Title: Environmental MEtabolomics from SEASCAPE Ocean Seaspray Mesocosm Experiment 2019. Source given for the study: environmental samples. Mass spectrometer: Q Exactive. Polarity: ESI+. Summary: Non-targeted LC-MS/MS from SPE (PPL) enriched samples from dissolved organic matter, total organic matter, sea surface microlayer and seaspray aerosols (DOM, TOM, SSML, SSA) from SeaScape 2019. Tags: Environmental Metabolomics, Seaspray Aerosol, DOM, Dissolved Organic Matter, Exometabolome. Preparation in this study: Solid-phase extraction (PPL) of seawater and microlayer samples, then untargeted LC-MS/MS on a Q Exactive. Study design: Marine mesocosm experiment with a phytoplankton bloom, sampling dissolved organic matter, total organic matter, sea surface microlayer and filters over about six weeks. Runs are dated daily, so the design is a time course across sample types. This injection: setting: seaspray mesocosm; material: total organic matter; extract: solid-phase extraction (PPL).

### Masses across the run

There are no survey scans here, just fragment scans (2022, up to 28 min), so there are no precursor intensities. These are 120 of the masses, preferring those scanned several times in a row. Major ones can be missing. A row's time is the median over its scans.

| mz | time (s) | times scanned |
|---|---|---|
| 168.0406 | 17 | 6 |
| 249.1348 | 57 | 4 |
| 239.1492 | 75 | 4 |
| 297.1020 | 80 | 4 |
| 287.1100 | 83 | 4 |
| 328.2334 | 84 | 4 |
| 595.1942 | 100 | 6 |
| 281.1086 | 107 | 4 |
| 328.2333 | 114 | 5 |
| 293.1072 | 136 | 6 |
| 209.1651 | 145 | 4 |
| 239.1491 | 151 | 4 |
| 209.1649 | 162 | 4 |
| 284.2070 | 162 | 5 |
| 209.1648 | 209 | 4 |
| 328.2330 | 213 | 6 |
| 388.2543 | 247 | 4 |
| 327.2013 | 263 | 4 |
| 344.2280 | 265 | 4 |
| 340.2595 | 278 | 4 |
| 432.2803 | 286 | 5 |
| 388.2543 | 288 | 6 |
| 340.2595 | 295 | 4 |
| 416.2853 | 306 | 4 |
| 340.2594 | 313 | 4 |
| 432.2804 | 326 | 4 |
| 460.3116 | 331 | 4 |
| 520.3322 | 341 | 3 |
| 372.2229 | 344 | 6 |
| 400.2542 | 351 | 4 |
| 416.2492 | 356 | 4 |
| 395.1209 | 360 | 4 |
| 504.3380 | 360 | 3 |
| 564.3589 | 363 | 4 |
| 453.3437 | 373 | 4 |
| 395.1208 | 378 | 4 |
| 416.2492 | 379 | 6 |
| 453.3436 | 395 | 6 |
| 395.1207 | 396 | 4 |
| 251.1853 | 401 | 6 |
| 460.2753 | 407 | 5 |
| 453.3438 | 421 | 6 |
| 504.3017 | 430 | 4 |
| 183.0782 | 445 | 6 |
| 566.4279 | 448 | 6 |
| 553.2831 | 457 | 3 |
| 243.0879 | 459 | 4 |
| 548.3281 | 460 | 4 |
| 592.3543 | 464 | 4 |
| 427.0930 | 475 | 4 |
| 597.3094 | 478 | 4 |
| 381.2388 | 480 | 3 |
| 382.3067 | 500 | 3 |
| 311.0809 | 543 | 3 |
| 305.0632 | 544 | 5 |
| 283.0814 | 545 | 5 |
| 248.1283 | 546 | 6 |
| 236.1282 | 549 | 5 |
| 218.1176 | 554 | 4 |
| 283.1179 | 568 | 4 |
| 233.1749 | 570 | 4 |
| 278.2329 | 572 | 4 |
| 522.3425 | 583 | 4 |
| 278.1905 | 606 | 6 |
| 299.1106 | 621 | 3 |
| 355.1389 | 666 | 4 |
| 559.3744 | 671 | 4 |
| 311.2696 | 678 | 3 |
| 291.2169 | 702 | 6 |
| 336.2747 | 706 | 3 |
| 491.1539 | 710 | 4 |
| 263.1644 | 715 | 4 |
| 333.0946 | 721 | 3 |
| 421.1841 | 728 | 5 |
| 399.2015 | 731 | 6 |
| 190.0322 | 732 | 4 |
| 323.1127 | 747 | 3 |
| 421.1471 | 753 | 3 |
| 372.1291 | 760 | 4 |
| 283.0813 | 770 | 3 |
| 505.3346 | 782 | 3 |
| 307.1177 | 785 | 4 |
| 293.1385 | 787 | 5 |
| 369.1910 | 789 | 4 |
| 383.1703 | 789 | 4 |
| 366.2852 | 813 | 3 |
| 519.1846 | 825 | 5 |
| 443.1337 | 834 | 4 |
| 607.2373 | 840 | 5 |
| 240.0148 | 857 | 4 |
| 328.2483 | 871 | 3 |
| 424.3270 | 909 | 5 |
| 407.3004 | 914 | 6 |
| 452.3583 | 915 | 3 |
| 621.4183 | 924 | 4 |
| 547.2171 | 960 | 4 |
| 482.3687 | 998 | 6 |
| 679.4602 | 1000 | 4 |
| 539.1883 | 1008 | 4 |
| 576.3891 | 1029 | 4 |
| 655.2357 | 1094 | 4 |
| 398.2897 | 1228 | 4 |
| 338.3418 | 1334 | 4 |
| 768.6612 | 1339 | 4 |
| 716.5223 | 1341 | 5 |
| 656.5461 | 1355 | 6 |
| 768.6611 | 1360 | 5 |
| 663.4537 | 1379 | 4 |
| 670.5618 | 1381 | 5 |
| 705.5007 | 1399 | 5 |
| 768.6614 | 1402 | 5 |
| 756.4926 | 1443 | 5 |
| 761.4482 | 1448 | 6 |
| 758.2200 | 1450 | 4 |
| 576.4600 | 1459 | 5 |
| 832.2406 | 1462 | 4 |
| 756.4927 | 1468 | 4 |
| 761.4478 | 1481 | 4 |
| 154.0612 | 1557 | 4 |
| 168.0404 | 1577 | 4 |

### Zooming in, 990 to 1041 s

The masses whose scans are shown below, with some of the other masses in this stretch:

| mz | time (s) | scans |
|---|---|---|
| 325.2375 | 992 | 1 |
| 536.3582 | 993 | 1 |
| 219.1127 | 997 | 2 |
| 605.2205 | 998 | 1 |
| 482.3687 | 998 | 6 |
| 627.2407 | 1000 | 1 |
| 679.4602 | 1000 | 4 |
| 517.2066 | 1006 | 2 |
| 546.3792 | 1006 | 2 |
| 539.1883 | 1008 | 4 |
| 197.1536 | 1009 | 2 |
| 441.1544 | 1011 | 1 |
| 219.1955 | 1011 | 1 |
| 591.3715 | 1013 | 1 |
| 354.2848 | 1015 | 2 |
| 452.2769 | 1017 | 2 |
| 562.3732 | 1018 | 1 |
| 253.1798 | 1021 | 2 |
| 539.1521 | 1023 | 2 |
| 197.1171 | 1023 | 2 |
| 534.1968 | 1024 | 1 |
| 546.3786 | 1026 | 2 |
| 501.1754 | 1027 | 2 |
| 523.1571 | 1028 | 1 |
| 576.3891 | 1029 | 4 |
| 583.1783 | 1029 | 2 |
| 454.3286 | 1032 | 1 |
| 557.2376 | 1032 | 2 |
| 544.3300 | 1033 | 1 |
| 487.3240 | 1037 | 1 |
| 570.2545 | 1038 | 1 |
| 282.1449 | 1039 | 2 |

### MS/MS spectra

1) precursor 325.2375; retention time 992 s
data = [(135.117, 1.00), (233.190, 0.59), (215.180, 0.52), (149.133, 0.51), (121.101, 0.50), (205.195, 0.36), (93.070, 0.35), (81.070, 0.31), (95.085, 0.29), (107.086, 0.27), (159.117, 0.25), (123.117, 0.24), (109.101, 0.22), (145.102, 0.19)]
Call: Likely the lipid MG 16:3 (C19H32O4, [M+H]+). Estimated probability 0.88.
Assigned peaks:
- 233.190 C16H25O+ (loss of C3H8O3)
- 215.180 C16H23+
- 205.195 C15H25+ (loss of C4H8O4)
- 159.117 C12H15+
- 149.133 C11H17+ (loss of C8H16O4)
- 145.102 C11H13+
- 135.117 C10H15+ (loss of C9H18O4)
- 123.117 C9H15+
- 121.101 C9H13+
- 109.101 C8H13+
- 107.086 C8H11+
- 95.085 C7H11+
- 93.070 C7H9+
- 81.070 C6H9+

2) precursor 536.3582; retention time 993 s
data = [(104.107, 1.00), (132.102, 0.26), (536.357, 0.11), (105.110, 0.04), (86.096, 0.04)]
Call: Ranked ion formulas (unconfirmed): C30H50NO7+, score 0.89. Top candidate: [M+H]+ of C30H49NO7. Assuming C30H50NO7+: fragments: 132.102 C6H14NO2+, 104.107 C5H14NO+. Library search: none.

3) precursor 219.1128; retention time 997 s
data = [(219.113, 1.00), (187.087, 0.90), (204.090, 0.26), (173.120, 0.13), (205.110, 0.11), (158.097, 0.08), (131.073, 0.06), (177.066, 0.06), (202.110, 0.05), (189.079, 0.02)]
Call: Ion C12H15N2O2+, likely [M+H]+ of C12H14N2O2; structure open. Estimated probability 0.95.
Assigned peaks:
- 219.113 precursor
- 204.090 C11H12N2O2+•
- 187.087 C11H11N2O+ (loss of CH4O)
- 177.066 C9H9N2O2+ (loss of C3H6)
- 158.097 C11H12N+ (loss of CH3NO2)
Chance of each structure for C12H14N2O2 [M+H]+:
- 2,2,4-trimethyl-6-nitro-1H-quinoline, CC1=CC(C)(C)Nc2ccc([N+](=O)[O-])cc21: 31%
- 2,2,4-trimethyl-7-nitro-1H-quinoline, CC1=CC(C)(C)Nc2cc([N+](=O)[O-])ccc21: 21%
- 1,3,3-trimethyl-2-methylidene-5-nitroindole, C=C1N(C)c2ccc([N+](=O)[O-])cc2C1(C)C: 6%
- none of these: 42%

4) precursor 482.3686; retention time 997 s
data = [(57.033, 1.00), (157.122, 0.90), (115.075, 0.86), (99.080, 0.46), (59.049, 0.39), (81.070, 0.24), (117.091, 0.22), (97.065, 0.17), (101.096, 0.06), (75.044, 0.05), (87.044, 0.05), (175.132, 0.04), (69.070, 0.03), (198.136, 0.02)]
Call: Ion C24H52NO8+, likely [M+NH4]+ of C24H48O8; structure open. Estimated probability 0.89. Likely class: Organooxygen compounds.
Assigned peaks:
- 157.122 C9H17O2+
- 117.091 C6H13O2+
- 115.075 C6H11O2+
- 101.096 C6H13O+
- 99.080 C6H11O+
- 97.065 C6H9O+
- 87.044 C4H7O2+
- 81.070 C6H9+
- 75.044 C3H7O2+
- 59.049 C3H7O+
- 57.033 C3H5O+
Chance of each structure for C24H48O8 [M+NH4]+:
- C=CCOCC(C)OCC(C)OCC(C)OCC(C)OCC(C)OCC(C)OCC(C)O (in silico): 22%
- none of these: 78%

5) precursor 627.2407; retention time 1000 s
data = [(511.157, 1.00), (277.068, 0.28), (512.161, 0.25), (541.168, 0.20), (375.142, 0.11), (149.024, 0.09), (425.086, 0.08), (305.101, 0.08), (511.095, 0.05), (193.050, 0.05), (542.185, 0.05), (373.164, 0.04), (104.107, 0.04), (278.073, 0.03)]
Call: Ion C31H40NaO12+, likely [M+Na]+ of C31H40O12; structure open. Estimated probability 0.98.
Assigned peaks:
- 541.168 C26H30NaO11+ (loss of C5H10O)
- 511.157 C25H28NaO10+ (loss of C6H12O2)
- 375.142 C18H24NaO7+
- 277.068 C12H14NaO6+
- 193.050 C10H9O4+
- 149.024 C8H5O3+

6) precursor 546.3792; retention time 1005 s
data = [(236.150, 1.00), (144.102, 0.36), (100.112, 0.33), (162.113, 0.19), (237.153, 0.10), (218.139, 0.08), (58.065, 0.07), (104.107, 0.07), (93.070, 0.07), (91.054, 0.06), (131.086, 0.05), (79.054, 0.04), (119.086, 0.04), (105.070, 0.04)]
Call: [M+H]+ of LDGTS 22:6, C32H51NO6 (rule-based lipid annotation). The chain is known only by its carbons and double bonds.
Assigned peaks:
- 236.150 C10H22NO5+
- 218.139 C10H20NO4+
- 162.113 C7H16NO3+
- 144.102 C7H14NO2+
- 131.086 C10H11+
- 119.086 C9H11+
- 105.070 C8H9+
- 100.112 C6H14N+
- 93.070 C7H9+
- 91.054 C7H7+
- 79.054 C6H7+
- 58.065 C3H8N+

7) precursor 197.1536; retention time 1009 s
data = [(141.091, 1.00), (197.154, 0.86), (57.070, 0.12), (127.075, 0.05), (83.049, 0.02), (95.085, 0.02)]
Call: Ion formula C12H21O2+; adduct and structure open. Estimated probability 1.00.
Assigned peaks:
- 197.154 precursor
- 141.091 C8H13O2+ (loss of C4H8)
- 127.075 C7H11O2+ (loss of C5H10)
- 57.070 C4H9+ (loss of C8H12O2)

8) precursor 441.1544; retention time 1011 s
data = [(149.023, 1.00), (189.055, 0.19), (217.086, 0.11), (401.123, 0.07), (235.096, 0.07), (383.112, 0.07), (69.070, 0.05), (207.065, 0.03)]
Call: Ion formula C24H25O8+; adduct and structure open. Estimated probability 0.94. Likely class: Benzene and substituted derivatives.
Assigned peaks:
- 401.123 C21H21O8+ (loss of C3H4)
- 383.112 C21H19O7+ (loss of C3H6O)
- 235.096 C13H15O4+
- 217.086 C13H13O3+
- 189.055 C11H9O3+
- 149.023 C8H5O3+
- 69.070 C5H9+

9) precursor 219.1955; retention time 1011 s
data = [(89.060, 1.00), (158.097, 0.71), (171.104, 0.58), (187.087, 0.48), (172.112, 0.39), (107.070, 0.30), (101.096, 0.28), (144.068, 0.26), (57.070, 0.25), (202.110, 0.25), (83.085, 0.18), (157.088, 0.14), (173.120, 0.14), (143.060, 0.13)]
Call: Tentative composition C12H27O3+.

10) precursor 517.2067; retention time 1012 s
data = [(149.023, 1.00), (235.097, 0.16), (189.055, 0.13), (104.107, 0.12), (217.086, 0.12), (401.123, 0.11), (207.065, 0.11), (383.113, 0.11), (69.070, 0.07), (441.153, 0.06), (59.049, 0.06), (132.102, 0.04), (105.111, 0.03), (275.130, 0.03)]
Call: Ion C27H33O10+, likely [M+H]+ of C27H32O10; structure open. Estimated probability 0.72.
Assigned peaks:
- 441.153 C24H25O8+ (loss of C3H8O2)
- 401.123 C21H21O8+ (loss of C6H12O2)
- 383.113 C21H19O7+ (loss of C6H14O3)
- 235.097 C13H15O4+
- 217.086 C13H13O3+
- 207.065 C11H11O4+
- 189.055 C11H9O3+
- 149.023 C8H5O3+
- 69.070 C5H9+
- 59.049 C3H7O+

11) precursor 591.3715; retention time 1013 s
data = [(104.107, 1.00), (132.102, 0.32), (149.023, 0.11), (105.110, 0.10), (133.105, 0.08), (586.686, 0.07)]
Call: Tentative composition C28H56NaO11+. Another ion of the same compound would help confirm this.

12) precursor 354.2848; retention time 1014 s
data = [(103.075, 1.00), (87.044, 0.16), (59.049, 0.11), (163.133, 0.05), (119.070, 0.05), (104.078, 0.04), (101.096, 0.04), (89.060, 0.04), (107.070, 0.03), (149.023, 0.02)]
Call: Ion C17H40NO6+, likely [M+NH4]+ of C17H36O6; structure open. Estimated probability 0.94. Likely class: Organooxygen compounds.
Assigned peaks:
- 163.133 C8H19O3+ (loss of C9H21NO3)
- 119.070 C5H11O3+
- 103.075 C5H11O2+
- 101.096 C6H13O+
- 87.044 C4H7O2+
- 59.049 C3H7O+
Chance of each structure for C17H36O6 [M+NH4]+:
- CCCCOCCOCCOCOCCOCCOCCCC: 42%
- none of these: 58%

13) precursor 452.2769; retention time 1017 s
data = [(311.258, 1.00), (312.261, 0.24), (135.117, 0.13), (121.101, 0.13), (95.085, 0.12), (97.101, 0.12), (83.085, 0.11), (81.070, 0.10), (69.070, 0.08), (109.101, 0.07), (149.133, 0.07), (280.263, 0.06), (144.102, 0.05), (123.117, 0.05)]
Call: [M+H]+ of LPE 16:1, C21H42NO7P (rule-based lipid annotation).
Assigned peaks:
- 311.258 C19H35O3+ (loss of C2H8NO4P)
- 280.263 C18H34NO+ (loss of C3H9O6P)
- 149.133 C11H17+
- 144.102 C7H14NO2+
- 135.117 C10H15+
- 123.117 C9H15+
- 121.101 C9H13+
- 109.101 C8H13+
- 97.101 C7H13+
- 95.085 C7H11+
- 83.085 C6H11+
- 81.070 C6H9+
- 69.070 C5H9+

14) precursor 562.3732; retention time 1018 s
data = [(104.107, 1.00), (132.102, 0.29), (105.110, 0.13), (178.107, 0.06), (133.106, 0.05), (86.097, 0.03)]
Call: Likely LDGCC 22:6, CCC=CCC=CCC=CCC=CCC=CCC=CCCC(=O)OCC(O)COC(OCC[N+](C)(C)C)C(=O)[O-] or a close isomer (C32H51NO7, [M+H]+). Estimated probability 0.80.
Assigned peaks:
- 178.107 C7H16NO4+
- 132.102 C6H14NO2+
- 104.107 C5H14NO+

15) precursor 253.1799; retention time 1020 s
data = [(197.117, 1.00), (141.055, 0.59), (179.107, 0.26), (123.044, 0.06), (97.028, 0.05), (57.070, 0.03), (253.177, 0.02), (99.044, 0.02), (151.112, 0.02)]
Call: Ion C15H25O3+, likely [M+H]+ of C15H24O3; structure open. Estimated probability 0.95.
Assigned peaks:
- 253.177 precursor
- 197.117 C11H17O3+ (loss of C4H8)
- 179.107 C11H15O2+ (loss of C4H10O)
- 141.055 C7H9O3+ (loss of C8H16)
- 123.044 C7H7O2+ (loss of C8H18O)
- 97.028 C5H5O2+ (loss of C10H20O)
Chance of each structure for C15H24O3 [M+H]+:
- 5,7-ditert-butyl-8-oxabicyclo[3.2.1]octane-3,6-dione, CC(C)(C)C1C(=O)C2(C(C)(C)C)CC(=O)CC1O2: 9%
- CC(C)(C)CC(=O)C=CC=CC(=O)OC(C)(C)C (in silico): 4%
- none of these: 87%

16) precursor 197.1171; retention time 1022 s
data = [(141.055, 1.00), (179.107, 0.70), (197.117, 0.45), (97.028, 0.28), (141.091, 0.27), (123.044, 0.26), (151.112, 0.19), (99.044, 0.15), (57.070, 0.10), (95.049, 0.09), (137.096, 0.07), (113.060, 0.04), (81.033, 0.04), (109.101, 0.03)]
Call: Ion formula C11H17O3+; adduct and structure open. Estimated probability 1.00.
Assigned peaks:
- 197.117 precursor
- 179.107 C11H15O2+ (loss of H2O)
- 151.112 C10H15O+ (loss of CH2O2)
- 141.091 C8H13O2+ (loss of C3H4O)
- 141.055 C7H9O3+ (loss of C4H8)
- 137.096 C9H13O+ (loss of C2H4O2)
- 123.044 C7H7O2+ (loss of C4H10O)
- 113.060 C6H9O2+ (loss of C5H8O)
- 99.044 C5H7O2+ (loss of C6H10O)
- 97.028 C5H5O2+ (loss of C6H12O)
- 95.049 C6H7O+ (loss of C5H10O2)
- 81.033 C5H5O+ (loss of C6H12O2)
- 57.070 C4H9+ (loss of C7H8O3)

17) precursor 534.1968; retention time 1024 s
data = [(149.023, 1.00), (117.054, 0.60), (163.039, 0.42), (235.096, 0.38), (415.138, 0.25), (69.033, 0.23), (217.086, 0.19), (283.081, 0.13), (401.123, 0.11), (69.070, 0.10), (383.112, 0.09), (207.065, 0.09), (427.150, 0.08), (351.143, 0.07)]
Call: Ion formula C26H32NO11+; adduct and structure open. Estimated probability 0.96.
Assigned peaks:
- 415.138 C22H23O8+ (loss of C4H9NO3)
- 401.123 C21H21O8+ (loss of C5H11NO3)
- 383.112 C21H19O7+ (loss of C5H13NO4)
- 351.143 C18H23O7+ (loss of C8H9NO4)
- 283.081 C13H15O7+
- 235.096 C13H15O4+
- 217.086 C13H13O3+
- 207.065 C11H11O4+
- 163.039 C9H7O3+
- 149.023 C8H5O3+
- 117.054 C5H9O3+
- 69.070 C5H9+
- 69.033 C4H5O+

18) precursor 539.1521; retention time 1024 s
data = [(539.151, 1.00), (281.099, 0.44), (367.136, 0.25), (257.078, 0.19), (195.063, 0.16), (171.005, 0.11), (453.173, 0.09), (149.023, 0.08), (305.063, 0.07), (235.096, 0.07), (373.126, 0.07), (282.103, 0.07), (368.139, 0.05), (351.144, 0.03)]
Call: Ion C26H28NaO11+, likely [M+Na]+ of C26H28O11; structure open. Estimated probability 0.85.
Assigned peaks:
- 539.151 precursor
- 373.126 C18H22NaO7+ (loss of C8H6O4)
- 351.144 C18H23O7+ (loss of C8H5NaO4)
- 305.063 C13H14NaO7+
- 281.099 C12H18NaO6+
- 257.078 C13H14NaO4+
- 235.096 C13H15O4+
- 195.063 C8H12NaO4+
- 149.023 C8H5O3+
Chance of each structure for C26H28O11 [M+Na]+:
- O=C1OCCOCCOCCOC(=O)c2ccccc2C(=O)OCCOCCOC(=O)c2ccccc21 (in silico): 10%
- none of these: 90%

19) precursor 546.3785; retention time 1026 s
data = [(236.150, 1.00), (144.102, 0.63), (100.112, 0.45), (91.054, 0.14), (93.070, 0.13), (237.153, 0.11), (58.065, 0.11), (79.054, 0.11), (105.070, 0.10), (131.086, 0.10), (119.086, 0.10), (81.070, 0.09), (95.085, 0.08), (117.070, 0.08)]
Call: lyso-DGTS or lyso-DGTA betaine lipid; LDGTS 22:6; C32H51NO6; [M+H]+.
Assigned peaks:
- 236.150 C10H22NO5+
- 144.102 C7H14NO2+
- 131.086 C10H11+
- 119.086 C9H11+
- 117.070 C9H9+
- 105.070 C8H9+
- 100.112 C6H14N+
- 95.085 C7H11+
- 93.070 C7H9+
- 91.054 C7H7+
- 81.070 C6H9+
- 79.054 C6H7+
- 58.065 C3H8N+

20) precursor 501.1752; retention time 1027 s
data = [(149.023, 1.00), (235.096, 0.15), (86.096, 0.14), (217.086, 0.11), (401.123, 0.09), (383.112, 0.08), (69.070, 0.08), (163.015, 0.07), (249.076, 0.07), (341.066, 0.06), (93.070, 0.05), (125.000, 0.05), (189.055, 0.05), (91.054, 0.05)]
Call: Low-mass fragments fit 93.070 C7H9+, 86.096 C5H12N+, 69.070 C5H9+. No confident formula. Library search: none.

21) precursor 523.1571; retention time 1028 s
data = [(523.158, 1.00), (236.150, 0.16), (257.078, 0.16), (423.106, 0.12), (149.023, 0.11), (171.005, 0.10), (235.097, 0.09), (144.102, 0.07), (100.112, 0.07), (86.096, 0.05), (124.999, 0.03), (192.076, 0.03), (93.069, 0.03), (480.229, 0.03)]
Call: Low-mass fragments fit 144.102 C7H14NO2+, 100.112 C6H14N+, 93.069 C7H9+, 86.096 C5H12N+. No confident formula. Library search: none.

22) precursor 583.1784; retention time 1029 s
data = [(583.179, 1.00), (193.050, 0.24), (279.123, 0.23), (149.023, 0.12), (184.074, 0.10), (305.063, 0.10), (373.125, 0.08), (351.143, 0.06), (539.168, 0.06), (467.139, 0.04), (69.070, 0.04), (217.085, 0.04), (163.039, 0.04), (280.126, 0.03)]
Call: Low-mass fragments fit 69.070 C5H9+. No confident formula. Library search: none.

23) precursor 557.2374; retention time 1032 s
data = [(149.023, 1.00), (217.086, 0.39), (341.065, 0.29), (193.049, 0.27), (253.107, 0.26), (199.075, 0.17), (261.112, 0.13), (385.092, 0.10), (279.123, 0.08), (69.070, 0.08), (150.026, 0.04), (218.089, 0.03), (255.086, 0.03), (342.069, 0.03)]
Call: Tentative composition C30H37O10+. Estimated probability 0.57.
Assigned peaks:
- 385.092 C20H17O8+ (loss of C10H20O2)
- 341.065 C18H13O7+
- 279.123 C15H19O5+
- 261.112 C15H17O4+
- 253.107 C13H17O5+
- 217.086 C13H13O3+
- 199.075 C13H11O2+
- 193.049 C10H9O4+
- 149.023 C8H5O3+
- 69.070 C5H9+

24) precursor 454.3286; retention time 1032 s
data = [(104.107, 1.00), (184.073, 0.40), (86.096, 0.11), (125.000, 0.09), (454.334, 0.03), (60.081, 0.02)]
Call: Likely the lipid LPC O-14:0 (C22H48NO6P, [M+H]+). Estimated probability 0.80.
Assigned peaks:
- 454.334 precursor
- 184.073 C5H15NO4P+
- 125.000 C2H6O4P+
- 104.107 C5H14NO+
- 86.096 C5H12N+

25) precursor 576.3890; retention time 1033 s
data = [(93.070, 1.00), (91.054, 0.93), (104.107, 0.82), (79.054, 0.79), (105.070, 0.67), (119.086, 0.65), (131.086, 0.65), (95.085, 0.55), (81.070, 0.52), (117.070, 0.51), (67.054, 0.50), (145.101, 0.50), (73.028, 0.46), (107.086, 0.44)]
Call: Ion formula C33H54NO7+; adduct and structure open. Estimated probability 0.91.
Assigned peaks:
- 145.101 C11H13+
- 131.086 C10H11+
- 119.086 C9H11+
- 117.070 C9H9+
- 107.086 C8H11+
- 105.070 C8H9+
- 104.107 C5H14NO+
- 95.085 C7H11+
- 93.070 C7H9+
- 91.054 C7H7+
- 81.070 C6H9+
- 79.054 C6H7+
- 73.028 C3H5O2+
- 67.054 C5H7+

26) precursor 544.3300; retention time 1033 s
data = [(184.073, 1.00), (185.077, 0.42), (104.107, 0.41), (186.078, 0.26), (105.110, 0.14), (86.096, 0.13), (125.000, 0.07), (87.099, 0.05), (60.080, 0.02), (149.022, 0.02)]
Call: Low-mass fragments fit 104.107 C5H14NO+, 86.096 C5H12N+. No confident formula. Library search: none.

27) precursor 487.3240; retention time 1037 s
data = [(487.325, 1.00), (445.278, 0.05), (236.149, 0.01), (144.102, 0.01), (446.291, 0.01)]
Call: Ion formula C24H48NaO8+; adduct and structure open. A better scan would help confirm this. Estimated probability 0.97.
Assigned peaks:
- 487.325 precursor
- 445.278 C21H42NaO8+ (loss of C3H6)
Chance of each structure for C24H48O8 [M+Na]+:
- CCCCCCCCC(=O)OCCOCCOCCOCCOCCOCCOC(C)C: 7%
- C=CCOCCOCCOCCOCCOCCOCCOCCOCCCCCCC: 4%
- C=CCOCC(C)OCC(C)OCC(C)OCC(C)OCC(C)OCC(C)OCC(C)O (in silico): 3%
- none of these: 86%

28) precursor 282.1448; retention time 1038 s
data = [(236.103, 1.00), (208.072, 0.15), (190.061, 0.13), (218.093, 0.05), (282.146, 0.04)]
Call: Tentatively CCOC(=O)C(=CNc1cc(C)nn1C)C(=O)OCC (C13H19N3O4, [M+H]+). Estimated probability 0.52.
Assigned peaks:
- 282.146 precursor
- 236.103 C11H14N3O3+ (loss of C2H6O)
- 218.093 C11H12N3O2+
- 208.072 C9H10N3O3+ (loss of C4H10O)
Chance of each structure for C13H19N3O4 [M+H]+:
- CCOC(=O)C(=CNc1cc(C)nn1C)C(=O)OCC: 52%
- CCOC(=O)C(=CNc1ccnn1CC)C(=O)OCC: 6%
- CCOC(=O)Nc1cc(NC(=O)OCC)c(C)nc1C: 5%
- none of these: 37%

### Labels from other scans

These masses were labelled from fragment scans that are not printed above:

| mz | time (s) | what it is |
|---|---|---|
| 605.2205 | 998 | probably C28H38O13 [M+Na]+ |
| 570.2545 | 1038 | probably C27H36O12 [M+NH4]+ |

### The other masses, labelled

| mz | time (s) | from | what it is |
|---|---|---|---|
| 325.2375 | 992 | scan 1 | likely MG 16:3, C19H32O4 [M+H]+ |
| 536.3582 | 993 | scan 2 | unknown |
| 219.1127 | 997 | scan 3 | probably C12H14N2O2 [M+H]+ |
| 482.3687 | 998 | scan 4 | probably C24H48O8 [M+NH4]+ |
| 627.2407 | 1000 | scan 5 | probably C31H40O12 [M+Na]+ |
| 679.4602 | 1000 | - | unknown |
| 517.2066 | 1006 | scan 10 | probably C27H32O10 [M+H]+ |
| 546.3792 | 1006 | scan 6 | LDGTS 22:6, C32H51NO6 [M+H]+ |
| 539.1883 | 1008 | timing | probably [M+Na]+ of the molecule that gives 517.2066 (C27H32O10) |
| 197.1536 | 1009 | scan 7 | C12H21O2+ |
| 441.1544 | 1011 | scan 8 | C24H25O8+ |
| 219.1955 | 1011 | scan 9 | tentatively C12H27O3+ |
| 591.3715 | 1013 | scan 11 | tentatively C28H56NaO11+ |
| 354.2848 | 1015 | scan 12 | probably C17H36O6 [M+NH4]+ |
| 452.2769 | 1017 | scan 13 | LPE 16:1, C21H42NO7P [M+H]+ |
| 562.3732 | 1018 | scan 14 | likely LDGCC 22:6 or an isomer, C32H51NO7 [M+H]+ |
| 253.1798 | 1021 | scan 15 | probably C15H24O3 [M+H]+ |
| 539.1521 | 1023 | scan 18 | probably C26H28O11 [M+Na]+ |
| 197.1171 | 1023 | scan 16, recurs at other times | C11H17O3+ (perhaps background, or a peak's tail) |
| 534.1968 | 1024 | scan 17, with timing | probably [M+NH4]+ of the molecule that gives 539.1521 (C26H28O11) |
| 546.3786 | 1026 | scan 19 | LDGTS 22:6, C32H51NO6 [M+H]+ |
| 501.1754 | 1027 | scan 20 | unknown |
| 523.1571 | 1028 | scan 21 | unknown |
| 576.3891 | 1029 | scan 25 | C33H54NO7+ |
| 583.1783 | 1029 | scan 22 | unknown |
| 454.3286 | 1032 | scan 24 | likely LPC O-14:0, C22H48NO6P [M+H]+ |
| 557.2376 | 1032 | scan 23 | tentatively C30H37O10+ |
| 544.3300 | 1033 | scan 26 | unknown |
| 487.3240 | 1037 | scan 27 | probably C24H48NaO8+ |
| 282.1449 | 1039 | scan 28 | tentatively CCOC(=O)C(=CNc1cc(C)nn1C)C(=O)OCC, C13H19N3O4 [M+H]+ |

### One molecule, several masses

- At 1006 s, 2 masses probably come from one molecule, C27H32O10: 517.2066 [M+H]+ and 539.1883 [M+Na]+.
- At 1023 s, 2 masses probably come from one molecule, C26H28O11: 539.1521 [M+Na]+ and 534.1968 [M+NH4]+.